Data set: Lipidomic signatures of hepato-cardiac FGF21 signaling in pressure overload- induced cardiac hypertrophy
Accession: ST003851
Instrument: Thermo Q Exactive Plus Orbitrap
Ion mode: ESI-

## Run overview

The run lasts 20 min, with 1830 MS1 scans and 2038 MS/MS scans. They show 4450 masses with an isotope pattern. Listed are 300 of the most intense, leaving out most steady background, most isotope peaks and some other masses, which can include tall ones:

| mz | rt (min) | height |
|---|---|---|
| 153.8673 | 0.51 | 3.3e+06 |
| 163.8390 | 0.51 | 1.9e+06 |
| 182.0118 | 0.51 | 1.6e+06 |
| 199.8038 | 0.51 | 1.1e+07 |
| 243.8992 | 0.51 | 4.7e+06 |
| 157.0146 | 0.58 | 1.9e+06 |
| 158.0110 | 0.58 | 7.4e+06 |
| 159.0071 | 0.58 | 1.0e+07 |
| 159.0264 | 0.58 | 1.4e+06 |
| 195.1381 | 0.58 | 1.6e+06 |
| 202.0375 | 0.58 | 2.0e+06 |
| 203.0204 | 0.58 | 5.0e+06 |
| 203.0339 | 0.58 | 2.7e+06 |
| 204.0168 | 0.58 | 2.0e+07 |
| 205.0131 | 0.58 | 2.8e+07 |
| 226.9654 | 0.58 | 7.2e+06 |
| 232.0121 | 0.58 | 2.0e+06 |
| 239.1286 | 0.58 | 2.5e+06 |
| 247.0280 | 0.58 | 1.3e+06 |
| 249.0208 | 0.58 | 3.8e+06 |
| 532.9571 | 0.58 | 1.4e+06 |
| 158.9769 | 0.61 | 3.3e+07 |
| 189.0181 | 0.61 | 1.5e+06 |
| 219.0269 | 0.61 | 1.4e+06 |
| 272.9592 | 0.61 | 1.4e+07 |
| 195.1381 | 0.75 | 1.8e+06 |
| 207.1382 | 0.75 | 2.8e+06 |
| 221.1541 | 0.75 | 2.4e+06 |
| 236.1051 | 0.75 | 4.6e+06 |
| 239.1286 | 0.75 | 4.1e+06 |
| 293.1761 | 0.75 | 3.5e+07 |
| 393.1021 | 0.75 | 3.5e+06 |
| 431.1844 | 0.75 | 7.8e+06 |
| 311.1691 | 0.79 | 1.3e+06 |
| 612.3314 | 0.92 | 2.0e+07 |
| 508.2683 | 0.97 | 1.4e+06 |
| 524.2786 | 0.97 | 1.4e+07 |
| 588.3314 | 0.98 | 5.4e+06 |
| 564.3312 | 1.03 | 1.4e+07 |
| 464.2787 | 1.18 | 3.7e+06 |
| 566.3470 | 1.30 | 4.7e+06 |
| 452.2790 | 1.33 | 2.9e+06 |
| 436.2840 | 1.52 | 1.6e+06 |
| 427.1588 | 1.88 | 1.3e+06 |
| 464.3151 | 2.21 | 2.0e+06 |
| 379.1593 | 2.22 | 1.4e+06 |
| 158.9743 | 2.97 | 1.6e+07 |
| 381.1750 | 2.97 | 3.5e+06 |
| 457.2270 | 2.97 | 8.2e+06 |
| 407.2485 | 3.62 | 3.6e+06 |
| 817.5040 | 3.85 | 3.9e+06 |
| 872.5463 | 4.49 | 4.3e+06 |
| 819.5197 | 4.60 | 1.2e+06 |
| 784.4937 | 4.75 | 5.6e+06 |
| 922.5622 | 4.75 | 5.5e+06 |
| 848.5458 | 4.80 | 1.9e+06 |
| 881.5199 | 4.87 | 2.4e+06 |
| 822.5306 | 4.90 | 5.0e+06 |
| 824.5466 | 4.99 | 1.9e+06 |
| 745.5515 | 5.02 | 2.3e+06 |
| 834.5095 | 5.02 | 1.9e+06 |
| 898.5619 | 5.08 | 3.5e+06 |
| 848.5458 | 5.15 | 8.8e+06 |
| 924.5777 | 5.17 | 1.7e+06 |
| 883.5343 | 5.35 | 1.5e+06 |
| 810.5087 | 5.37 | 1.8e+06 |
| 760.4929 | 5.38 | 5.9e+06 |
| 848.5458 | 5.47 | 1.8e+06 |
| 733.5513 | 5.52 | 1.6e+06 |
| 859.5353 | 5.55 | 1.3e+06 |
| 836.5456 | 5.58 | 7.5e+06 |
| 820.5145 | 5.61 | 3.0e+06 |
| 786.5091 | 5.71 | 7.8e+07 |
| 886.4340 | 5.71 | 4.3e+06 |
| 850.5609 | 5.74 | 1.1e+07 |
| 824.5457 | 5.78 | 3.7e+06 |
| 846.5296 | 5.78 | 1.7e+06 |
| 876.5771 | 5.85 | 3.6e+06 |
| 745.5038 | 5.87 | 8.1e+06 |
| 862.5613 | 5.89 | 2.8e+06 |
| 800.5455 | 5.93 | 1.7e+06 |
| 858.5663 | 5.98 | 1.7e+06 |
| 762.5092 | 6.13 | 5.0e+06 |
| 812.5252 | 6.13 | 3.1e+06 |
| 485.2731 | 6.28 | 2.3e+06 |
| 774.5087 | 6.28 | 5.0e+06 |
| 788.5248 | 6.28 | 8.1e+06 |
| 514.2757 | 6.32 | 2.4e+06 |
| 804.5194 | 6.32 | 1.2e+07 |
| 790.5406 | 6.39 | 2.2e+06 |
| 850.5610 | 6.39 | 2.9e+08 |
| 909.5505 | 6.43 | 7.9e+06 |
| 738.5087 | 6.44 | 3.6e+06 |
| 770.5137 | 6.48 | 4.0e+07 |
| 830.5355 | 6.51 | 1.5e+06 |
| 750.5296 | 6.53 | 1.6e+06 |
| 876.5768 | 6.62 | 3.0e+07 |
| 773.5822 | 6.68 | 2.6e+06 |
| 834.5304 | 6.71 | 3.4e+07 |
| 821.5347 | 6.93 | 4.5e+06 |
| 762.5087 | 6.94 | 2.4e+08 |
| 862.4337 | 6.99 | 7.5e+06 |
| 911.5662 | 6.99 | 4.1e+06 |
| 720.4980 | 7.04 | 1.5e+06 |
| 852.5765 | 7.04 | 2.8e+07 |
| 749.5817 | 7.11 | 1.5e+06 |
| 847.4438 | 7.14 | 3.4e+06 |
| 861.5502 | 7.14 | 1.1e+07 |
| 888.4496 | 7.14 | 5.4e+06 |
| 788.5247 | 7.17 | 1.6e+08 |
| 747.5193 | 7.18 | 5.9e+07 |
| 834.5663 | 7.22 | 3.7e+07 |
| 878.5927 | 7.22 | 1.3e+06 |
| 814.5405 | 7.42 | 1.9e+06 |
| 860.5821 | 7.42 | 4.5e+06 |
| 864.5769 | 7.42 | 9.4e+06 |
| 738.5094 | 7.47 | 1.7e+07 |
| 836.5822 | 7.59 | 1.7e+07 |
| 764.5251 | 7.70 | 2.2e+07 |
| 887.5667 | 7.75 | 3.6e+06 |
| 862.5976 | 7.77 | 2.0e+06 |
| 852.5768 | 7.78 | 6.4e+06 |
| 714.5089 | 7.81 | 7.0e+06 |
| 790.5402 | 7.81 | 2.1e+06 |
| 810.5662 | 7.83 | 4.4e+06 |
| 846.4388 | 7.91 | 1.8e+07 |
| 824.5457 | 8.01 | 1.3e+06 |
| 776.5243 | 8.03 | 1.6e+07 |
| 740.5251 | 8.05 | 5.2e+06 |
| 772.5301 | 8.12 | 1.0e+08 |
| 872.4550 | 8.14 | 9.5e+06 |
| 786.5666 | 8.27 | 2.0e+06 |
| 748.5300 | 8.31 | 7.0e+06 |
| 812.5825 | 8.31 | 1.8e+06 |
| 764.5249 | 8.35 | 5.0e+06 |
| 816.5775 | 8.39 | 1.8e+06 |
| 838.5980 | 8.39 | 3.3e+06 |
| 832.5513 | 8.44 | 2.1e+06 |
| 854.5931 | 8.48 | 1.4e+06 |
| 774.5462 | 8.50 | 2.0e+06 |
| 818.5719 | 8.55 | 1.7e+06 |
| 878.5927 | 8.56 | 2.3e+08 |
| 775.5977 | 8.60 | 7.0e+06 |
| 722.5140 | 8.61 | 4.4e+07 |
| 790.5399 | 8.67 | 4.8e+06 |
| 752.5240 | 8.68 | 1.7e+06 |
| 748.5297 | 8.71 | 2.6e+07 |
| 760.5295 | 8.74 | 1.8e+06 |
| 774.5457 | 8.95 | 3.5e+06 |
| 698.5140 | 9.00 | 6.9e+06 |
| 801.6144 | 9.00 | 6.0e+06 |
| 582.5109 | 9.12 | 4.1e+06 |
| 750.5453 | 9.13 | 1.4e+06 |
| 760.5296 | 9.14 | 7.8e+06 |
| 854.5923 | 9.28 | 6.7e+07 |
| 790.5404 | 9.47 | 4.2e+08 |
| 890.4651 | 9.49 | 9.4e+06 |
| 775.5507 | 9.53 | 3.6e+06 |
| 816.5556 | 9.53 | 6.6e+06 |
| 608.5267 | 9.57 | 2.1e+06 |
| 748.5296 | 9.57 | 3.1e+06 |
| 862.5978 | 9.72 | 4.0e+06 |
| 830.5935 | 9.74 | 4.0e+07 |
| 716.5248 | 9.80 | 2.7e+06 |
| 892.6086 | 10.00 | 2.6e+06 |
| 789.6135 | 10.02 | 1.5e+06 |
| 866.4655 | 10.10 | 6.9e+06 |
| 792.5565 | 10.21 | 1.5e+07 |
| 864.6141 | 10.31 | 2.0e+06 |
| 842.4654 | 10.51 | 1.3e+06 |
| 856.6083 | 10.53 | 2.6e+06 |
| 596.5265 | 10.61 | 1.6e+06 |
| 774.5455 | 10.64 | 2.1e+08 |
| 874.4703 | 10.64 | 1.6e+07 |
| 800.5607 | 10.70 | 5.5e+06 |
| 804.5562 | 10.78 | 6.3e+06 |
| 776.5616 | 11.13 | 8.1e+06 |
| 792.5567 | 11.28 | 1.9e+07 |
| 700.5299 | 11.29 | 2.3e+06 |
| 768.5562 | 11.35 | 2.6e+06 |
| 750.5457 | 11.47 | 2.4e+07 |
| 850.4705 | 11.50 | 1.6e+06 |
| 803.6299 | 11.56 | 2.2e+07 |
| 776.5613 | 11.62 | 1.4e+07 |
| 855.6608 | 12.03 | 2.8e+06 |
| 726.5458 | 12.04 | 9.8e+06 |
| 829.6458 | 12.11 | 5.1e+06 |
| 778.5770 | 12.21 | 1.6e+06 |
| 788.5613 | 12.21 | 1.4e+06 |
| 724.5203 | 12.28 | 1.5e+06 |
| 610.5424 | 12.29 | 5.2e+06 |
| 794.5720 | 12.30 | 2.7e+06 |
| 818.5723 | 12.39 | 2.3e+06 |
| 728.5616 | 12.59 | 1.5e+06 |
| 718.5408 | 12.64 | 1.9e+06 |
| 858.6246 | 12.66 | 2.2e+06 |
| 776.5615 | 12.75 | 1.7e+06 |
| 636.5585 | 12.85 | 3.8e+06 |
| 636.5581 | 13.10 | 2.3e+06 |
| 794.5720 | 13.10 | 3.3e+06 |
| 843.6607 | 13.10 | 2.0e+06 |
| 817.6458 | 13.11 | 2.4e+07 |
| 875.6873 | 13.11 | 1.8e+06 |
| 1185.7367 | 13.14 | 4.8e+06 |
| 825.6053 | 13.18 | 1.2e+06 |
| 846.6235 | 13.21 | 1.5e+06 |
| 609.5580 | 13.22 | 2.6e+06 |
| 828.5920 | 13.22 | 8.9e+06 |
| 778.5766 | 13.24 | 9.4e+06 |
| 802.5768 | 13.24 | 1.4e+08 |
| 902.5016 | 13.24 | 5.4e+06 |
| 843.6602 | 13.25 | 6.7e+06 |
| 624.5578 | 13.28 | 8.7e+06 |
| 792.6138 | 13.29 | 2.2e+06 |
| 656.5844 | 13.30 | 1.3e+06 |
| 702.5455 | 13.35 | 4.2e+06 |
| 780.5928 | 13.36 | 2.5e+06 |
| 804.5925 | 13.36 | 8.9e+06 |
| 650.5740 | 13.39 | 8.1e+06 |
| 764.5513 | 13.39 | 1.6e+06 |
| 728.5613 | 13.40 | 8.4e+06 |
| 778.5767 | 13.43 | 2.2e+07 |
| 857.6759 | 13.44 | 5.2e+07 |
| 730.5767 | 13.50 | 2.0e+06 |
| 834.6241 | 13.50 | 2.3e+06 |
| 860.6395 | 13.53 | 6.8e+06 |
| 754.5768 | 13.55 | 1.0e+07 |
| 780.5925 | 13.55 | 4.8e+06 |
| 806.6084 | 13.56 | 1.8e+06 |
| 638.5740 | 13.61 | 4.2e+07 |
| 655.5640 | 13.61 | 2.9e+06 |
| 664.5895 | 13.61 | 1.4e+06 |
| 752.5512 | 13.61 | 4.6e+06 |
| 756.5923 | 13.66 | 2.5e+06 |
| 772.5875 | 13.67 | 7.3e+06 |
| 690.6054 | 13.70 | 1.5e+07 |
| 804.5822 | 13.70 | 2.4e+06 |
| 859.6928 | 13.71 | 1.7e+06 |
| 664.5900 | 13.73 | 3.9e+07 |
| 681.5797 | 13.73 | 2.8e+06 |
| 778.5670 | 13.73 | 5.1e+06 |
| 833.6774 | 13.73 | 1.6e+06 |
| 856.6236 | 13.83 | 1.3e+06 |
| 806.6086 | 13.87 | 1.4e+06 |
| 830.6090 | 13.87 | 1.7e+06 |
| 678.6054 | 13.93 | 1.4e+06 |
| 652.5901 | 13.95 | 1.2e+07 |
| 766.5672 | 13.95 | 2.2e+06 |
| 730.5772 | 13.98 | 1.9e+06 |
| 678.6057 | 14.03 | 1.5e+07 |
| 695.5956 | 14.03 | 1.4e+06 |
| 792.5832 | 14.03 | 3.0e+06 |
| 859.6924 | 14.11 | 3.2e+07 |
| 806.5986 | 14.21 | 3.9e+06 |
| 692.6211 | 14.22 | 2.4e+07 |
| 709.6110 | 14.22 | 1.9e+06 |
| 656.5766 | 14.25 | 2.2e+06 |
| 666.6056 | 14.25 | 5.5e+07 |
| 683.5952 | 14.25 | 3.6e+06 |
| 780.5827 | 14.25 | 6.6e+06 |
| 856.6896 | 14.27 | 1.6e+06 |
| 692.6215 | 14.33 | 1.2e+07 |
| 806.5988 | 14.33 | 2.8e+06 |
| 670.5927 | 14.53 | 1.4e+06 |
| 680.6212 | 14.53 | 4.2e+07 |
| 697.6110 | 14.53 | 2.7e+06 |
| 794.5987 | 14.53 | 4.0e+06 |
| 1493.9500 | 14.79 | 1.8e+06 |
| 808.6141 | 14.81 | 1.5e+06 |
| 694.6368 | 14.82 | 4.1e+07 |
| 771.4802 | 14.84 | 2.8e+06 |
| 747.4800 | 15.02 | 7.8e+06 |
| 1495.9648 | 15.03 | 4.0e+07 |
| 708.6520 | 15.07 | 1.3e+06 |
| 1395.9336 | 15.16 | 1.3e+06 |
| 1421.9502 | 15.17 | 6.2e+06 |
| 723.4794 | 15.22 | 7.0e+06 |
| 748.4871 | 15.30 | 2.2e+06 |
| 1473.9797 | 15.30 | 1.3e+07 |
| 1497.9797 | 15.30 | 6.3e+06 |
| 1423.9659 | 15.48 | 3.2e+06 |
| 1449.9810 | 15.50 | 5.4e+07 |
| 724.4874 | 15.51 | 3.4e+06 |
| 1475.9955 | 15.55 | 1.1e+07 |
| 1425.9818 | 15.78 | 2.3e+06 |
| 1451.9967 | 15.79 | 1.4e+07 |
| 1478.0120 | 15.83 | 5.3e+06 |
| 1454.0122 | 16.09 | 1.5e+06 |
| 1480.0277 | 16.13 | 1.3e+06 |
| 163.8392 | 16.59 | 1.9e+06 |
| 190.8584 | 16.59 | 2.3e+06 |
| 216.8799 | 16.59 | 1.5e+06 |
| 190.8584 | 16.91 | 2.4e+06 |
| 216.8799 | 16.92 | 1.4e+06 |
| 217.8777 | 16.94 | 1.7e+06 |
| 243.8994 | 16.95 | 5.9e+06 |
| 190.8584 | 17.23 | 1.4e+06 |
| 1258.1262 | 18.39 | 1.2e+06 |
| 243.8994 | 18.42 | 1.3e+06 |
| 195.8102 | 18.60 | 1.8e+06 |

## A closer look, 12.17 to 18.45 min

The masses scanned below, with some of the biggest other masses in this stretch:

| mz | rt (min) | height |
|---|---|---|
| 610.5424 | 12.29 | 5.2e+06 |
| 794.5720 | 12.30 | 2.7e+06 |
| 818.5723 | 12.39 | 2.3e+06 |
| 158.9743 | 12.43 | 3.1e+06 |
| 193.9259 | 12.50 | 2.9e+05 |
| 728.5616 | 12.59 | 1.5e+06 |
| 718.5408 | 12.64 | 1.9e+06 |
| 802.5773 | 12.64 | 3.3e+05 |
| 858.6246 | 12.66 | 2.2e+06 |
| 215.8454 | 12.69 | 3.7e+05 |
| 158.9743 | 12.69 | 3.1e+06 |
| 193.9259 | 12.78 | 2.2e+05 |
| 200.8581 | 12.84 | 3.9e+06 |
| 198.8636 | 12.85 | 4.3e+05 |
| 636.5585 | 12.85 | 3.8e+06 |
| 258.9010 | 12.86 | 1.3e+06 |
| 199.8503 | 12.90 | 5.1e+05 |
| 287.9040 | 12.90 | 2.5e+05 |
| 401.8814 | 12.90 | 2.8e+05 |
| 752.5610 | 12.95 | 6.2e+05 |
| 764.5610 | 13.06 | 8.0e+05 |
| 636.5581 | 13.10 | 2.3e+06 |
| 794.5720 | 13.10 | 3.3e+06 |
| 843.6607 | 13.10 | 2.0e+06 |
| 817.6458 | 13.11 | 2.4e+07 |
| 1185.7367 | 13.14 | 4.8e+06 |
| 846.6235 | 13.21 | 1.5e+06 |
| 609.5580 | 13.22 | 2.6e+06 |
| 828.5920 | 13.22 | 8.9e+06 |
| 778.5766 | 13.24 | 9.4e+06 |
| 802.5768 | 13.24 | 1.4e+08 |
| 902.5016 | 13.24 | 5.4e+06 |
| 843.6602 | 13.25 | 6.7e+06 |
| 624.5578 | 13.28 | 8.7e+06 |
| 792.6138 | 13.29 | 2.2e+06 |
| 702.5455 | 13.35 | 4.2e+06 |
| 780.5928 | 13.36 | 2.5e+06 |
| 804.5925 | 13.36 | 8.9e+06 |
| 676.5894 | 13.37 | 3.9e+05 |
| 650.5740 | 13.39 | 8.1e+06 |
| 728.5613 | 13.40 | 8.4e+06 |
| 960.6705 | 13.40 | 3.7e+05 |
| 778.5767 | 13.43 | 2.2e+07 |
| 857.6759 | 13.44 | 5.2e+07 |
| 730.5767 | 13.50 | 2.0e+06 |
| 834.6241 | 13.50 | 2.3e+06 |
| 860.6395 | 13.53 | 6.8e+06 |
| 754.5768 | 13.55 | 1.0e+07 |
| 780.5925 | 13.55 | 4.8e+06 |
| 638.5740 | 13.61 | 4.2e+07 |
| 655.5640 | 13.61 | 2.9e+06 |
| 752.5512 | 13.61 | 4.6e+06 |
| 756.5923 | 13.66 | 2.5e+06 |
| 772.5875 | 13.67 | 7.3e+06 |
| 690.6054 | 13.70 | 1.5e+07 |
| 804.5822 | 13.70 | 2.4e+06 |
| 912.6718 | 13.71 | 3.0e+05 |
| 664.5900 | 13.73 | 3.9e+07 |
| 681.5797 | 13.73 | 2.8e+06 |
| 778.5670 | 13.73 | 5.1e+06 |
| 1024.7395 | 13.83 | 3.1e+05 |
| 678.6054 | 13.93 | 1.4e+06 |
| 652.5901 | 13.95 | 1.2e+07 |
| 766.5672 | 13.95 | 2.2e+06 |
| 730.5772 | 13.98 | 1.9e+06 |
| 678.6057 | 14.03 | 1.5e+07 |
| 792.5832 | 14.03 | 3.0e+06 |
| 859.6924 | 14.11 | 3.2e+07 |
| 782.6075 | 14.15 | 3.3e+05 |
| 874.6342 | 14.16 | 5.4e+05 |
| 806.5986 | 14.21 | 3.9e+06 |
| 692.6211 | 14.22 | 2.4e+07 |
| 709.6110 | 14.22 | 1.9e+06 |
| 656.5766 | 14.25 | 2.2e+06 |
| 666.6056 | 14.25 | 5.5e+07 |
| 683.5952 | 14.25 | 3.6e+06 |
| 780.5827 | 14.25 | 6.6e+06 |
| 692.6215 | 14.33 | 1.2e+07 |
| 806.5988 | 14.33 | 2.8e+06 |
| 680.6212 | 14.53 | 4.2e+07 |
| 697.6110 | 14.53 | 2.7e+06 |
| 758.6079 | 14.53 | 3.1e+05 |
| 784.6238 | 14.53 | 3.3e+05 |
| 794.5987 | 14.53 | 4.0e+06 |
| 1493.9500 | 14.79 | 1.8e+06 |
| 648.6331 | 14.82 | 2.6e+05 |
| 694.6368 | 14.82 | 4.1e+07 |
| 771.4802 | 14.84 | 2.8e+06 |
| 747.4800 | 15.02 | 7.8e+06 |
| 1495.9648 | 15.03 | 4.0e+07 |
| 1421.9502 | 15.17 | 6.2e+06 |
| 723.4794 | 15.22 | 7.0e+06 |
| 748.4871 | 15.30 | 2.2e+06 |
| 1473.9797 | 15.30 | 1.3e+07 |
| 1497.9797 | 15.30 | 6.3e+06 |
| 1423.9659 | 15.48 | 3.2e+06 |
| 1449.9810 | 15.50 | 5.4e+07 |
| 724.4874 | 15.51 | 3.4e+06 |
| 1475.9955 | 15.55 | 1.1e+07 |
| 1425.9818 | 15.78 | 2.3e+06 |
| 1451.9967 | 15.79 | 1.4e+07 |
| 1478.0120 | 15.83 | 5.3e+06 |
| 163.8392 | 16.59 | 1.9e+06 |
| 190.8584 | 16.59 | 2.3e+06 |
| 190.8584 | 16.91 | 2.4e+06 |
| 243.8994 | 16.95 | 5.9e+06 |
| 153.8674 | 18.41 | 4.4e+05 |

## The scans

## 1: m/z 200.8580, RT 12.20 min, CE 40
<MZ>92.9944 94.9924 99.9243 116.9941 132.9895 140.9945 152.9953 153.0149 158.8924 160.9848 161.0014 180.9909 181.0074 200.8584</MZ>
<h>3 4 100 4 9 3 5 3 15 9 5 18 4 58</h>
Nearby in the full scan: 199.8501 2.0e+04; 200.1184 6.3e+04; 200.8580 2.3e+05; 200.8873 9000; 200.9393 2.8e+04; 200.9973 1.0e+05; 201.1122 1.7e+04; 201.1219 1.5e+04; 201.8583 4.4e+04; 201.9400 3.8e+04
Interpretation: Likely inorganic or metal-containing ion. Confidence 0.80.

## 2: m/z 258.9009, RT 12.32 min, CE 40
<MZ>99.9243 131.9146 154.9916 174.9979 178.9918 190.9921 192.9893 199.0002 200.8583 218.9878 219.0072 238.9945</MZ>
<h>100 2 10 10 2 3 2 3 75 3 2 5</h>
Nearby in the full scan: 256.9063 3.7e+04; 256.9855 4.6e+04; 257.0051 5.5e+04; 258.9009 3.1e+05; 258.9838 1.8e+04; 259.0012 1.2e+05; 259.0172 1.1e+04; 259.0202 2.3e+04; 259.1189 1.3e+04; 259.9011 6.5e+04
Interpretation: Likely inorganic or metal-containing ion. Confidence 0.80.

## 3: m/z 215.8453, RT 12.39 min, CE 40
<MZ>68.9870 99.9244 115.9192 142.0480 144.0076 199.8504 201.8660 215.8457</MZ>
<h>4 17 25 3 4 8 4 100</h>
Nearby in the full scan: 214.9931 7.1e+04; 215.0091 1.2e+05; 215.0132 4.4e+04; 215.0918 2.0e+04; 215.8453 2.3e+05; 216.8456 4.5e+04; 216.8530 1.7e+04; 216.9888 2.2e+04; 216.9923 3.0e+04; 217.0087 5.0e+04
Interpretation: Likely inorganic or metal-containing ion. Confidence 0.80.

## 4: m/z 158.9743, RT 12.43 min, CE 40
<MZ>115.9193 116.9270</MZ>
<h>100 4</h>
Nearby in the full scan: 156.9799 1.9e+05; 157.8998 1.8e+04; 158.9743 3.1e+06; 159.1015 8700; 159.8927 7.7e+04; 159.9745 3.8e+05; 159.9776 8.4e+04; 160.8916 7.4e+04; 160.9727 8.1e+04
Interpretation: Likely inorganic or metal-containing ion. Confidence 0.80.

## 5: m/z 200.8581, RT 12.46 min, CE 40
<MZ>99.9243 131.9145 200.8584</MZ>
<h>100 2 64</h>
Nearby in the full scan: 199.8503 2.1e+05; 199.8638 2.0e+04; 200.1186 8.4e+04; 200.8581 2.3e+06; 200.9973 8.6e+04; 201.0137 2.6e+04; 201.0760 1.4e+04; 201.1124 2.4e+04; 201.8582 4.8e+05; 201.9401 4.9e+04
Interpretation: Likely inorganic or metal-containing ion. Confidence 0.80.

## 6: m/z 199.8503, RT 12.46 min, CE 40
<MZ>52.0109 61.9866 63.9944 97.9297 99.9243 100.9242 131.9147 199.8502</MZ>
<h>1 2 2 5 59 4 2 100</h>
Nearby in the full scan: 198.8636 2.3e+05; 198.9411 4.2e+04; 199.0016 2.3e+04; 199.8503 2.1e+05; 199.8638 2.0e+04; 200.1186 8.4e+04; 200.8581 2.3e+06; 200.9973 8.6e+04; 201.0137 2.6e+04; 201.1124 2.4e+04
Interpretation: Likely inorganic or metal-containing ion. Confidence 0.80.

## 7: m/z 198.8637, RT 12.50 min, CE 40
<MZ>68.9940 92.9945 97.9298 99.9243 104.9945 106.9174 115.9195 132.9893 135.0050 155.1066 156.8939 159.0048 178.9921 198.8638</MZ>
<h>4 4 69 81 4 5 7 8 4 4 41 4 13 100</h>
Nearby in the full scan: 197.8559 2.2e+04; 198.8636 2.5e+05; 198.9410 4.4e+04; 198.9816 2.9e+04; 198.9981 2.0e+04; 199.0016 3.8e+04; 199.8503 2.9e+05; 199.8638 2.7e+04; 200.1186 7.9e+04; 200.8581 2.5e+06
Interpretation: Likely inorganic or metal-containing ion. Confidence 0.80.

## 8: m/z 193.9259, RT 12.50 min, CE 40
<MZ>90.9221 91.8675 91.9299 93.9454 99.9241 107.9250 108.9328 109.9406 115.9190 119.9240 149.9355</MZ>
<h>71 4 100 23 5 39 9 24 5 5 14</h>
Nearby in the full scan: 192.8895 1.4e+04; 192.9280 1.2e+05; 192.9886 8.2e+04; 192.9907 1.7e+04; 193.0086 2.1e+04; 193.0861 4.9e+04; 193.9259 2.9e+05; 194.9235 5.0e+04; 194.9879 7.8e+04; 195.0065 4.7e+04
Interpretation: Likely inorganic or metal-containing ion. Confidence 0.80.

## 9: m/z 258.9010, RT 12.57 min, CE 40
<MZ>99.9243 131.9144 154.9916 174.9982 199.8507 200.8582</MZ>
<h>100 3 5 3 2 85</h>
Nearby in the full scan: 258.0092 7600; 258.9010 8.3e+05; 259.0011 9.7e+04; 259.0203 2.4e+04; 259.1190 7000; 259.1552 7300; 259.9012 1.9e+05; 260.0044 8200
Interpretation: Likely inorganic or metal-containing ion. Confidence 0.80.

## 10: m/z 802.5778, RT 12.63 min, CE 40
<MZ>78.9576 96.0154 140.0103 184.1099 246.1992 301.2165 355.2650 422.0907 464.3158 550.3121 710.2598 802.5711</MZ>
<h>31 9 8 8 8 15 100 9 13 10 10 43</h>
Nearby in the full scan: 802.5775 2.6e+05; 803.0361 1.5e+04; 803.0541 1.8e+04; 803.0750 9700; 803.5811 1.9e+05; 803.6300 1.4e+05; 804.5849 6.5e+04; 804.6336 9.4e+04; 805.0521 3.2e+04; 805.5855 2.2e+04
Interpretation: C47H81NO7P-; most likely C47H82NO7P as [M-H]-. No structure assigned. Confidence 0.91. Likely class: Glycerophospholipids.
Peak assignments: 802.5711 precursor; 464.3158 C30H42NO3-; 301.2165 C20H29O2-; 184.1099 C6H19NO3P-

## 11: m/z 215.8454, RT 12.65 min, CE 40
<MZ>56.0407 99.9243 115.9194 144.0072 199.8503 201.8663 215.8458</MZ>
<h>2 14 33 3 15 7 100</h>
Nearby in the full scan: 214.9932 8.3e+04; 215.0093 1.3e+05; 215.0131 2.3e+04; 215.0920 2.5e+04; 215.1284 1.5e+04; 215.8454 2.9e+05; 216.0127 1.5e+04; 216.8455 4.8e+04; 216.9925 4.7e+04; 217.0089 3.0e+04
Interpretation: Likely inorganic or metal-containing ion. Confidence 0.80.

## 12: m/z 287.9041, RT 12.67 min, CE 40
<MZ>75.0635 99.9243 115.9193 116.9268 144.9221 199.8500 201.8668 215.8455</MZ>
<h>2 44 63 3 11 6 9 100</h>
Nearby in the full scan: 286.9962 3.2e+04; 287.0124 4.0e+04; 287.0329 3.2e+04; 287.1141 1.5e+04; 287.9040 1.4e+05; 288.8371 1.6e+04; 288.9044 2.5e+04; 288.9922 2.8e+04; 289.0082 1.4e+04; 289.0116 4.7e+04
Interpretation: Likely inorganic or metal-containing ion. Confidence 0.80.

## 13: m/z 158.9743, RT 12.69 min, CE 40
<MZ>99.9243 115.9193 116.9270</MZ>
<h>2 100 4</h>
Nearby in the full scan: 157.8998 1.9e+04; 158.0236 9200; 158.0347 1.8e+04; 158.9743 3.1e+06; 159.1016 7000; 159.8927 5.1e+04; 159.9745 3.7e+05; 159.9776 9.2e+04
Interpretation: Likely inorganic or metal-containing ion. Confidence 0.80.

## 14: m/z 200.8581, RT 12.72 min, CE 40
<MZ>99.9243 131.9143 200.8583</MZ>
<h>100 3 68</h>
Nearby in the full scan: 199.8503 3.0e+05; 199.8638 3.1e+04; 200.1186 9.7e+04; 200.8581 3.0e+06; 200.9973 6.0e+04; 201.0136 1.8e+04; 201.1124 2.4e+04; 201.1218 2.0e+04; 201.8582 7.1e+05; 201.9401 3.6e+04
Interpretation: Likely inorganic or metal-containing ion. Confidence 0.80.

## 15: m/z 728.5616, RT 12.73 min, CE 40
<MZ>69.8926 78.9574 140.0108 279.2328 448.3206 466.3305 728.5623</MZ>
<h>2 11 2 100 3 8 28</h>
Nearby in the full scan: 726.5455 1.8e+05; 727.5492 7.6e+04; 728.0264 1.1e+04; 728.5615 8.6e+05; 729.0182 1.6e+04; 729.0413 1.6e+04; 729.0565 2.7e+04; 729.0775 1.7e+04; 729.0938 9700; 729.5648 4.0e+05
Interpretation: C41H79NO7P-; most likely C41H80NO7P as [M-H]-. No structure assigned. Confidence 1.00. Likely class: Glycerophospholipids.
Peak assignments: 728.5623 precursor; 466.3305 C23H49NO6P-; 279.2328 C18H31O2-

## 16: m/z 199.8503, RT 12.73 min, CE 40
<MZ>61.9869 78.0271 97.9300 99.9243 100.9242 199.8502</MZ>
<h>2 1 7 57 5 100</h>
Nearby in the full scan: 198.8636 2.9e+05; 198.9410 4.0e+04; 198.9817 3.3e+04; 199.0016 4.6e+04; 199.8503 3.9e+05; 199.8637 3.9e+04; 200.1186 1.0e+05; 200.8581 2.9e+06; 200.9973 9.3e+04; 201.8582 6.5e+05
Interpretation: Likely inorganic or metal-containing ion. Confidence 0.80.

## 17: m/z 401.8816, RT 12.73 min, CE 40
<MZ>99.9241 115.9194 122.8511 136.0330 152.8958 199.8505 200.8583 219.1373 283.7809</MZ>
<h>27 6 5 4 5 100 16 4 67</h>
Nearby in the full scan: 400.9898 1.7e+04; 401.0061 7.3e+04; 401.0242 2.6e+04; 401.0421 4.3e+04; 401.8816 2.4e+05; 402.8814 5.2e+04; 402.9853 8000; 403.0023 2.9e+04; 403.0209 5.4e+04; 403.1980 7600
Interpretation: Likely inorganic or metal-containing ion. Confidence 0.80.

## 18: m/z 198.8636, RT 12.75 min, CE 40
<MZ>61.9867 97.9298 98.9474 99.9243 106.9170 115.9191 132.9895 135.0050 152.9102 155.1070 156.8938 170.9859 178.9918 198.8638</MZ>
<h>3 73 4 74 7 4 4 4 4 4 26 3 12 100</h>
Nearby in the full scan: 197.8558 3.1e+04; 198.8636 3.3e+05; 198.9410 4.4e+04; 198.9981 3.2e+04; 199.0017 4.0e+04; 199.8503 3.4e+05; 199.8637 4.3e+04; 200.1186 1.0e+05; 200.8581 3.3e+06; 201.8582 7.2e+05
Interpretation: Likely inorganic or metal-containing ion. Confidence 0.80.

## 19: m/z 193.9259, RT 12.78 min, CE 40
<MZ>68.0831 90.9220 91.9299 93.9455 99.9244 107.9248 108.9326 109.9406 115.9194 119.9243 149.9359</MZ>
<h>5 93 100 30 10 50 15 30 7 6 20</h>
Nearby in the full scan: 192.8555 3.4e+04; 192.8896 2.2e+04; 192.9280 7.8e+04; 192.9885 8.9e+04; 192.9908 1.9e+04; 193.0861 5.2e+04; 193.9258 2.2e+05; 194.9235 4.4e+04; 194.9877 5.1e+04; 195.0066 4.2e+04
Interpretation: Likely inorganic or metal-containing ion. Confidence 0.80.

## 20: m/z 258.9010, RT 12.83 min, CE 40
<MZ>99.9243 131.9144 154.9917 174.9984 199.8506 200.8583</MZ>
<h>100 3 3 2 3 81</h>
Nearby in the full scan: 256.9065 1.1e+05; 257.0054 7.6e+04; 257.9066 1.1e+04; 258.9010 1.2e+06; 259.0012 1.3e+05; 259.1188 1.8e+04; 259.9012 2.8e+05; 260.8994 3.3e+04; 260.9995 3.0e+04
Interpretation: Likely inorganic or metal-containing ion. Confidence 0.80.

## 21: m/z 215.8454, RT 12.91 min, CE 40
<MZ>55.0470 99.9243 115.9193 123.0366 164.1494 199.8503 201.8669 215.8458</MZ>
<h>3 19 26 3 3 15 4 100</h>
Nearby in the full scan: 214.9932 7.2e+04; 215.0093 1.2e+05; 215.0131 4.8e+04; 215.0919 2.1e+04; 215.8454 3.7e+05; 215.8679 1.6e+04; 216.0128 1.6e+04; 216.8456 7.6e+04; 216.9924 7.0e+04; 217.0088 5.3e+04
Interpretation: Likely inorganic or metal-containing ion. Confidence 0.80.

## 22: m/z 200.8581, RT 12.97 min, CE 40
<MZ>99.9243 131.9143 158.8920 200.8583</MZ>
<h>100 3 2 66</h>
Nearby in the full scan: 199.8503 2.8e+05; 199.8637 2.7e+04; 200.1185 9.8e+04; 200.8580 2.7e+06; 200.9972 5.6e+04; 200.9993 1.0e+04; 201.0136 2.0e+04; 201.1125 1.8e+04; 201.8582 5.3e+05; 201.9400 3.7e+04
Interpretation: Likely inorganic or metal-containing ion. Confidence 0.80.

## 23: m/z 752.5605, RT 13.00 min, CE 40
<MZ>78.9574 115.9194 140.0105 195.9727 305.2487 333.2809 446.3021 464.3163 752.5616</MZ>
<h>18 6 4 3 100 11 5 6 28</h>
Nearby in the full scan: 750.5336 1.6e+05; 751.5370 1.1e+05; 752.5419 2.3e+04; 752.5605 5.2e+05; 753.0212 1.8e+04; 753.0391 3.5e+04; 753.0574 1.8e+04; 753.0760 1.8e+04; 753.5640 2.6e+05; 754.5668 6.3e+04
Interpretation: C43H79NO7P-; most likely C43H80NO7P as [M-H]-. No structure assigned. Confidence 0.92. Likely class: Glycerophospholipids.
Peak assignments: 752.5616 precursor; 305.2487 C20H33O2-

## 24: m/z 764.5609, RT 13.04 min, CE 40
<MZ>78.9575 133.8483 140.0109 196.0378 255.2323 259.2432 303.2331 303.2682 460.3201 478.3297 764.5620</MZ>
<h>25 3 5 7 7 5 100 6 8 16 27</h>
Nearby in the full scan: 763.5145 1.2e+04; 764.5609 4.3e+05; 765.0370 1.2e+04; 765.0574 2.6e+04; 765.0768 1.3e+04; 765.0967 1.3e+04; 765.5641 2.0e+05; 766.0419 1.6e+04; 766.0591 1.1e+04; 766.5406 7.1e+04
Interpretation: C44H79NO7P-; most likely C44H80NO7P as [M-H]-. No structure assigned. Confidence 0.98. Likely class: Glycerophospholipids.
Peak assignments: 764.5620 precursor; 478.3297 C24H49NO6P-; 460.3201 C24H47NO5P-; 303.2682 C21H35O-; 303.2331 C20H31O2-; 259.2432 C19H31-; 255.2323 C16H31O2-; 196.0378 C5H11NO5P-; 140.0109 C2H7NO4P-

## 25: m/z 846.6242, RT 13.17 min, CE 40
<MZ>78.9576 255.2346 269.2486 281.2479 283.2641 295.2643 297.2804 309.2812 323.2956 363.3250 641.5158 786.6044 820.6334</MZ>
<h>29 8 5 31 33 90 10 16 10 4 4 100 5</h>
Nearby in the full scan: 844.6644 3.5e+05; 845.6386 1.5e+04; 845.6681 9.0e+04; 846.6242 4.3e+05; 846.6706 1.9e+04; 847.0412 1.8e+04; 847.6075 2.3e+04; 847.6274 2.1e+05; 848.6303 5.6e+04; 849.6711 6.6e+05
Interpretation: phosphatidylcholine; PC 18:0_19:1; C45H88NO8P; [M+HCOO]-. Chain lengths come from the fragments; sn-positions and double-bond positions are open.
Peak assignments: 323.2956 C21H39O2-; 297.2804 C19H37O2-; 295.2643 C19H35O2-; 283.2641 C18H35O2-; 281.2479 C18H33O2-; 269.2486 C17H33O2-

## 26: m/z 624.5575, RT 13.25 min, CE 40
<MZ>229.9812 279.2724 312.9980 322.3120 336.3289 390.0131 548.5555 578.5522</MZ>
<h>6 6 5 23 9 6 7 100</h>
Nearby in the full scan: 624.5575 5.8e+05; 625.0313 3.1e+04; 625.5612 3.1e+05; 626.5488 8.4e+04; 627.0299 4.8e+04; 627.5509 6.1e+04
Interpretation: Composition C38H74NO5-; not identified further. Confidence 1.00.
Peak assignments: 578.5522 C37H72NO3-; 322.3120 C21H40NO-

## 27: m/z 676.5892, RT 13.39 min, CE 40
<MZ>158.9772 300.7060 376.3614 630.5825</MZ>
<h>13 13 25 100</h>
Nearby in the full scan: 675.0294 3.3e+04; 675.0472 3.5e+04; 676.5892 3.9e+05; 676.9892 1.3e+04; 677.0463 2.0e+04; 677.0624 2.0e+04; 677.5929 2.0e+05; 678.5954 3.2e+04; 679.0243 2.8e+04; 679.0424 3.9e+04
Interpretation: Composition C42H78NO5-; not identified further. Confidence 0.90.
Peak assignments: 630.5825 C41H76NO3-

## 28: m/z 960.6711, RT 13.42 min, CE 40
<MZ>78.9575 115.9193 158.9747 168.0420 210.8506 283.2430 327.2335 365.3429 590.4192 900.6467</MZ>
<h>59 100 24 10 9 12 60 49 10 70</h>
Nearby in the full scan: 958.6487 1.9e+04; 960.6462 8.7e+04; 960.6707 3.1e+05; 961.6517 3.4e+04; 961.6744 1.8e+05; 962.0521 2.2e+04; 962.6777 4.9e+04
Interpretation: Lipid: PC 22:6_24:1 (C54H94NO8P, [M+HCOO]-).
Peak assignments: 900.6467 C53H91NO8P-; 365.3429 C24H45O2-; 327.2335 C22H31O2-; 283.2430 C21H31-; 168.0420 C4H11NO4P-

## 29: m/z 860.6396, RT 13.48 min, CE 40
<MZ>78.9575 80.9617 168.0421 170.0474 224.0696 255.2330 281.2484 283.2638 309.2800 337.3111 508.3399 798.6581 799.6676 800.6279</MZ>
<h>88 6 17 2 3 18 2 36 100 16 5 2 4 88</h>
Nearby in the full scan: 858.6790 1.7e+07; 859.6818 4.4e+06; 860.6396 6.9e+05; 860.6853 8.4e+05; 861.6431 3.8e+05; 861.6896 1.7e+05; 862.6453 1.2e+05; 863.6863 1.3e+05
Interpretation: C47H91NO10P-; most likely C46H90NO8P as [M+HCOO]-. No structure assigned. Confidence 0.92. Likely class: Glycerophospholipids.
Peak assignments: 508.3399 C25H51NO7P-; 337.3111 C22H41O2-; 309.2800 C20H37O2-; 283.2638 C18H35O2-; 255.2330 C16H31O2-; 168.0421 C4H11NO4P-

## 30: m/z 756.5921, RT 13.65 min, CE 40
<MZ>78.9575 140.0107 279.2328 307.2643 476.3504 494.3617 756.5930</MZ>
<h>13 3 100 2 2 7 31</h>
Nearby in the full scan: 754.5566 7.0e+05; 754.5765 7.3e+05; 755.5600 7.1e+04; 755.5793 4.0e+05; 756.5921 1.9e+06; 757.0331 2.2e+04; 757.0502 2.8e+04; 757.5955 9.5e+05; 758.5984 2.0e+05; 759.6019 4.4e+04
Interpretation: C43H83NO7P-; most likely C43H84NO7P as [M-H]-. No structure assigned. Confidence 0.99. Likely class: Glycerophospholipids.
Peak assignments: 756.5930 precursor; 494.3617 C25H53NO6P-; 279.2328 C18H31O2-

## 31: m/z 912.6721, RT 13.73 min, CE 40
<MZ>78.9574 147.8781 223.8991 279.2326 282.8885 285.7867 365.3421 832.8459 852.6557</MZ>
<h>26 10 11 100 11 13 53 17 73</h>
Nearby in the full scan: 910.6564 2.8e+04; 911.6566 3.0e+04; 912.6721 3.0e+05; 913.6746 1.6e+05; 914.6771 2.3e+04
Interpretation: [M+HCOO]- of PC 42:3, C50H94NO8P.

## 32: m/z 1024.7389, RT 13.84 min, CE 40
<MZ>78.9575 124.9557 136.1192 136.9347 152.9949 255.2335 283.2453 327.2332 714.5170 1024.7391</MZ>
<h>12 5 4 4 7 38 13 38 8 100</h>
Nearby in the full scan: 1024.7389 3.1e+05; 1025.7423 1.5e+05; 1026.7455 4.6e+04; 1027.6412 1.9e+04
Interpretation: C61H103NO9P-; most likely C61H104NO9P as [M-H]-. No structure assigned. Confidence 0.94. Likely class: Glycerophospholipids.
Candidates for C61H104NO9P [M-H]-, with the chance of each: CCC=CCC=CCC=CCC=CCC=CCC=CCCC(=O)OC(COC(=O)CCCCCCCCCCCCCCC)COP(=O)(O)OCCNC(=O)CCCCCCCC=CCC=CCCCCC, p=0.44; CCC=CCC=CCC=CCC=CCC=CCC=CCCC(=O)OCC(COP(=O)(O)OCCNC(=O)CCCCCCCC=CCC=CCCCCC)OC(=O)CCCCCCCCCCCCCCC, p=0.21; other, p=0.35
Peak assignments: 1024.7391 precursor; 327.2332 C22H31O2-; 255.2335 C16H31O2-; 152.9949 C3H6O5P-

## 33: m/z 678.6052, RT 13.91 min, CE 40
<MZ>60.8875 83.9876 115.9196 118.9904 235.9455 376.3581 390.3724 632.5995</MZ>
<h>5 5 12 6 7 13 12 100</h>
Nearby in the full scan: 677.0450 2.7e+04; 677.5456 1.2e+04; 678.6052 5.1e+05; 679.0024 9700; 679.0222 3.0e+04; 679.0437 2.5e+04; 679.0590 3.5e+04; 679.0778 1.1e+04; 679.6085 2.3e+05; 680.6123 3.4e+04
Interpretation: Composition C42H80NO5-; not identified further. Confidence 1.00. Likely class: Sphingolipids.
Peak assignments: 632.5995 C41H78NO3-; 376.3581 C25H46NO-

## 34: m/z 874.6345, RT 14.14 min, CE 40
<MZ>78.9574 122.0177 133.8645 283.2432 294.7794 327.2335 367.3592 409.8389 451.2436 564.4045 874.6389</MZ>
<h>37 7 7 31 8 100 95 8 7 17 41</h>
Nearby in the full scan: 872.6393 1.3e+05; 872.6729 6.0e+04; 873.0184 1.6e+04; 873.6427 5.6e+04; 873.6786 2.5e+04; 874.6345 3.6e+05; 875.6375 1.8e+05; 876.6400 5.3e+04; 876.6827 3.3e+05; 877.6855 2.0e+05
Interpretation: [M-H]- of PE 46:6, C51H90NO8P. Confidence 0.98.
Peak assignments: 874.6389 precursor; 564.4045 C36H54NO4-; 327.2335 C22H31O2-; 283.2432 C21H31-

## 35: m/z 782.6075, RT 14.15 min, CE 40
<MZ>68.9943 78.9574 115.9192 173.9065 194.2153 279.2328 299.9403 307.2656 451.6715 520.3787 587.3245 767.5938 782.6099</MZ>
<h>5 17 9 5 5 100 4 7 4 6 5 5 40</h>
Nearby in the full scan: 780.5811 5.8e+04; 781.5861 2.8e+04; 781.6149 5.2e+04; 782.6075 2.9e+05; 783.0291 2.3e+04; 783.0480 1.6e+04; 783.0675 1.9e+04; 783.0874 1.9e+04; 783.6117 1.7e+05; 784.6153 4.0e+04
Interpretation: C45H85NO7P-; most likely C45H86NO7P as [M-H]-. No structure assigned. Confidence 0.91. Likely class: Glycerophospholipids.
Peak assignments: 782.6099 precursor; 279.2328 C18H31O2-

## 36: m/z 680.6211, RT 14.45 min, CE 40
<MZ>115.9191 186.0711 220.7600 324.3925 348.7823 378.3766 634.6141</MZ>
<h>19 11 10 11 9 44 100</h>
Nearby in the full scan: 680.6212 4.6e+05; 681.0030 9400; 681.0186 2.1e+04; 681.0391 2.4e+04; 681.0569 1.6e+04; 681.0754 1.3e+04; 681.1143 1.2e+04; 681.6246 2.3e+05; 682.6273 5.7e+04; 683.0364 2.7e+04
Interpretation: Composition C42H82NO5-; not identified further. Confidence 1.00. Likely class: Sphingolipids.
Peak assignments: 634.6141 C41H80NO3-

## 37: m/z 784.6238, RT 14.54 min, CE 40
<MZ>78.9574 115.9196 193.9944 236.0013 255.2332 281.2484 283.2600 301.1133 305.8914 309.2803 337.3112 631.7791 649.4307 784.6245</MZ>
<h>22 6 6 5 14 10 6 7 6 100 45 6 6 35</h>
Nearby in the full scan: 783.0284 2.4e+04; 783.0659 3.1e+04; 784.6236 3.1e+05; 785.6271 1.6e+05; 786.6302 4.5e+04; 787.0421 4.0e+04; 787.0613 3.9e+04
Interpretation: C45H87NO7P-; most likely C45H88NO7P as [M-H]-. No structure assigned. Confidence 0.96. Likely class: Glycerophospholipids.
Peak assignments: 784.6245 precursor; 337.3112 C22H41O2-; 309.2803 C20H37O2-; 281.2484 C18H33O2-; 255.2332 C16H31O2-

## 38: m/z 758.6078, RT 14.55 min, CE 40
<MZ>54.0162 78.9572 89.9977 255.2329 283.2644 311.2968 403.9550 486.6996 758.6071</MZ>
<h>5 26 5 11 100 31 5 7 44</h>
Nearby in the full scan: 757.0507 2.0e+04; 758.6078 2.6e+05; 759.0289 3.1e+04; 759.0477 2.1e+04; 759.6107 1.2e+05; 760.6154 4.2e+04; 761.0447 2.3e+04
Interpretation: Tentatively the lipid PE O-38:1 (C43H86NO7P, [M-H]-). Confidence 0.59.
Peak assignments: 758.6071 precursor; 283.2644 C18H35O2-; 255.2329 C16H31O2-

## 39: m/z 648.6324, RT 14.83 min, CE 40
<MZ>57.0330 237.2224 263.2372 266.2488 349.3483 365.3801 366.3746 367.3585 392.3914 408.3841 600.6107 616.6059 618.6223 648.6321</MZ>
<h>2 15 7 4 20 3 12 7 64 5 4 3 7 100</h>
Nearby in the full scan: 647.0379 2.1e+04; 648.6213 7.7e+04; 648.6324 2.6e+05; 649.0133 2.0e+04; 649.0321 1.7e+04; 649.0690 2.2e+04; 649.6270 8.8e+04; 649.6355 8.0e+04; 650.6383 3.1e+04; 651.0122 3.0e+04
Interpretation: Tentatively the lipid Cer 42:1;O2 (C42H83NO3, [M-H]-).

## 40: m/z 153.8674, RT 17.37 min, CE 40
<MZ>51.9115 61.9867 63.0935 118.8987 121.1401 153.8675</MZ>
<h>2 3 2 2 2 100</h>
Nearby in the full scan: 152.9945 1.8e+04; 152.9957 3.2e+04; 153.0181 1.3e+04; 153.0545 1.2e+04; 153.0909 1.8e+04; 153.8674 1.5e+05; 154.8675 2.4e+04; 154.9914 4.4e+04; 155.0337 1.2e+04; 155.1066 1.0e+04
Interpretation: Likely inorganic or metal-containing ion. Confidence 0.65.

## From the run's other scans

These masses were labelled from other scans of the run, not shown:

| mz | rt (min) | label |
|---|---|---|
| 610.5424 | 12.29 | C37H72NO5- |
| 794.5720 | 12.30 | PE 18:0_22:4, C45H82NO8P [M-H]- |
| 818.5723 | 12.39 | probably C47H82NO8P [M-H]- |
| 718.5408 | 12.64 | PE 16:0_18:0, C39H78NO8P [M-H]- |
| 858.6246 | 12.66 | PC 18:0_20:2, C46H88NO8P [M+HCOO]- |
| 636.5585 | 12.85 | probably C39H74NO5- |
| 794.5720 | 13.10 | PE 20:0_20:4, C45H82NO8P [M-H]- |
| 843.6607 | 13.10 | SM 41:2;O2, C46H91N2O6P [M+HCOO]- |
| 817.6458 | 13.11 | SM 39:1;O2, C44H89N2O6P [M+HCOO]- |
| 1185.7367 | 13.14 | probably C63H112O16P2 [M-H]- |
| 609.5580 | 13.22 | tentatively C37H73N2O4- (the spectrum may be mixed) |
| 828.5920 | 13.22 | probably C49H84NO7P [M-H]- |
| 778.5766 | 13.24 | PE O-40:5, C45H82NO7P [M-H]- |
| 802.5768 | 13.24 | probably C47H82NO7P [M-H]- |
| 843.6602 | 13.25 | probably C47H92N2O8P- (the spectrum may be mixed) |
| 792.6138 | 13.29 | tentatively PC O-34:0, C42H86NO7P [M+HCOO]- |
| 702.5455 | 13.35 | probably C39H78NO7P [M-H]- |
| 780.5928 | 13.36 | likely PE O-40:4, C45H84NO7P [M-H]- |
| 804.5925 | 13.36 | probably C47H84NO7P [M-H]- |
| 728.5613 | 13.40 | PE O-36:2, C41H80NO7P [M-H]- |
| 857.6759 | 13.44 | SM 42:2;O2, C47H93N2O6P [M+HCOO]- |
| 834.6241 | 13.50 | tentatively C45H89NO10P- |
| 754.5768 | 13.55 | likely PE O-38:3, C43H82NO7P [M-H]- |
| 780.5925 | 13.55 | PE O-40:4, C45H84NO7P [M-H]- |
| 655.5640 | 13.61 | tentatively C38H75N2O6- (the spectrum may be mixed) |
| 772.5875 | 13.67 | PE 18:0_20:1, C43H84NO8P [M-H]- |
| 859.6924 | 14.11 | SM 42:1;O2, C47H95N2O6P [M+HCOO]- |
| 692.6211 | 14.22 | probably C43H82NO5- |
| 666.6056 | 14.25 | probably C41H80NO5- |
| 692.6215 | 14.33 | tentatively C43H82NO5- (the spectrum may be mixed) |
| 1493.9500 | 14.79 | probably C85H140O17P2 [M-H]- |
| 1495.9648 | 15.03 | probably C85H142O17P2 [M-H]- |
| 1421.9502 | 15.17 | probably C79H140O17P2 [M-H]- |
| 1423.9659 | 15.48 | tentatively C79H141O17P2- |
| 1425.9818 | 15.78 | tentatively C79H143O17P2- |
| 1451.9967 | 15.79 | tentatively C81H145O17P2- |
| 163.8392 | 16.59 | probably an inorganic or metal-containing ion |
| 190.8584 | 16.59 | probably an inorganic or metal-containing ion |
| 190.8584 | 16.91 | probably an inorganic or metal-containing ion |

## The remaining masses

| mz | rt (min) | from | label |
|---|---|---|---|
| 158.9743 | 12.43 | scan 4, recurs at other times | probably an inorganic or metal-containing ion (perhaps background, or a peak's tail) |
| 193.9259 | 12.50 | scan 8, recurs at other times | probably an inorganic or metal-containing ion (perhaps background, or a peak's tail) |
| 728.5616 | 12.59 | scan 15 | probably C41H80NO7P [M-H]- |
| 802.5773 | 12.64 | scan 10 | probably C47H82NO7P [M-H]- |
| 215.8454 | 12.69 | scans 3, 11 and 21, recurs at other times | probably an inorganic or metal-containing ion (perhaps background, or a peak's tail) |
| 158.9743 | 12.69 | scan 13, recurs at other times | probably an inorganic or metal-containing ion (perhaps background, or a peak's tail) |
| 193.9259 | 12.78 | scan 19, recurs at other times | probably an inorganic or metal-containing ion (perhaps background, or a peak's tail) |
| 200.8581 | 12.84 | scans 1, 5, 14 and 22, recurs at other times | probably an inorganic or metal-containing ion (perhaps background, or a peak's tail) |
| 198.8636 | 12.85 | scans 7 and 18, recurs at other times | probably an inorganic or metal-containing ion (perhaps background, or a peak's tail) |
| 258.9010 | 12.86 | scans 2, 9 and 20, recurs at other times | probably an inorganic or metal-containing ion (perhaps background, or a peak's tail) |
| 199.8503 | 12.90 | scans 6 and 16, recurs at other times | probably an inorganic or metal-containing ion (perhaps background, or a peak's tail) |
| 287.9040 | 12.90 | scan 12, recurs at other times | probably an inorganic or metal-containing ion (perhaps background, or a peak's tail) |
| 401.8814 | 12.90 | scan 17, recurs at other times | probably an inorganic or metal-containing ion (perhaps background, or a peak's tail) |
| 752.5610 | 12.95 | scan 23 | probably C43H80NO7P [M-H]- |
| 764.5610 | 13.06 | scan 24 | probably C44H80NO7P [M-H]- |
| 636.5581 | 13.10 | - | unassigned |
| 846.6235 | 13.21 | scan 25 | PC 18:0_19:1, C45H88NO8P [M+HCOO]- |
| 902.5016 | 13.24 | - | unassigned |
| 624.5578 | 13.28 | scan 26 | C38H74NO5- |
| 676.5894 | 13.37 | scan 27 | C42H78NO5- |
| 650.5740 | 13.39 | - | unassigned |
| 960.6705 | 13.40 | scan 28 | PC 22:6_24:1, C54H94NO8P [M+HCOO]- |
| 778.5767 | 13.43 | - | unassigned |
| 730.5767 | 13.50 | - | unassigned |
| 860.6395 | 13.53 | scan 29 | probably C46H90NO8P [M+HCOO]- |
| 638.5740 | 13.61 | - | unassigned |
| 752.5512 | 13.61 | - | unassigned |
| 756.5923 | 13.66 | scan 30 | probably C43H84NO7P [M-H]- |
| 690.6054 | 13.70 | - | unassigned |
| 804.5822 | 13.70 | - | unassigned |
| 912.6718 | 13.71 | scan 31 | likely PC 42:3, C50H94NO8P [M+HCOO]- |
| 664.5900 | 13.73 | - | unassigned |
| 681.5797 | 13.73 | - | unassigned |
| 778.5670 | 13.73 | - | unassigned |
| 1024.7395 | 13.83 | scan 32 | probably C61H104NO9P [M-H]- |
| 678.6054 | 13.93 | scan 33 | C42H80NO5- |
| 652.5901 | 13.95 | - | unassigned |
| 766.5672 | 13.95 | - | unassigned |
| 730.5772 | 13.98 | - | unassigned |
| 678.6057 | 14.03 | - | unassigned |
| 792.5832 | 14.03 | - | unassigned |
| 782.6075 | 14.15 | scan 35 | probably C45H86NO7P [M-H]- |
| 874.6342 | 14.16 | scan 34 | PE 46:6, C51H90NO8P [M-H]- |
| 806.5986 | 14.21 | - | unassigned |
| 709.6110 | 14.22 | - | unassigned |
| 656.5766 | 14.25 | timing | probably [M+Cl]- of the molecule that gives 666.6056 (C40H79NO3) |
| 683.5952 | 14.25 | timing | probably [M+NO3]- of the molecule that gives 666.6056 (C40H79NO3) |
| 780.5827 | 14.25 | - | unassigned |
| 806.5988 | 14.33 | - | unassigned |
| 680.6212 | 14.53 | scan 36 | C42H82NO5- |
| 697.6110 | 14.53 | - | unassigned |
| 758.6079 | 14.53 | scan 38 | tentatively PE O-38:1, C43H86NO7P [M-H]- |
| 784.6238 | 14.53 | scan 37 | probably C45H88NO7P [M-H]- |
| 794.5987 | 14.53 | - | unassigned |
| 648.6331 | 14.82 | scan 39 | tentatively Cer 42:1;O2, C42H83NO3 [M-H]- |
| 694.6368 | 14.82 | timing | probably [M+HCOO]- of the molecule that gives 648.6331 (tentatively Cer 42:1;O2) |
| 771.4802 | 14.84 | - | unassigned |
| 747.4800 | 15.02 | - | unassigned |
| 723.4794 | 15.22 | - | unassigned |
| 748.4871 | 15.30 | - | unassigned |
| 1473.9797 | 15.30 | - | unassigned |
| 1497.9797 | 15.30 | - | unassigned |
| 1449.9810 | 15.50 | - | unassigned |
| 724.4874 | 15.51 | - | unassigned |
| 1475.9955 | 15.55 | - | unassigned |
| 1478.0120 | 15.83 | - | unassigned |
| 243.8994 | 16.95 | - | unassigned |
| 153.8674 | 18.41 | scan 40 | probably an inorganic or metal-containing ion |

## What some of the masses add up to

- At 14.25 min, 3 masses probably come from one molecule, C40H79NO3: 666.6056 [M+HCOO]-, 656.5766 [M+Cl]- and 683.5952 [M+NO3]-.
- At 14.82 min, 2 masses probably come from one molecule, tentatively Cer 42:1;O2 (C42H83NO3): 648.6331 [M-H]- and 694.6368 [M+HCOO]-.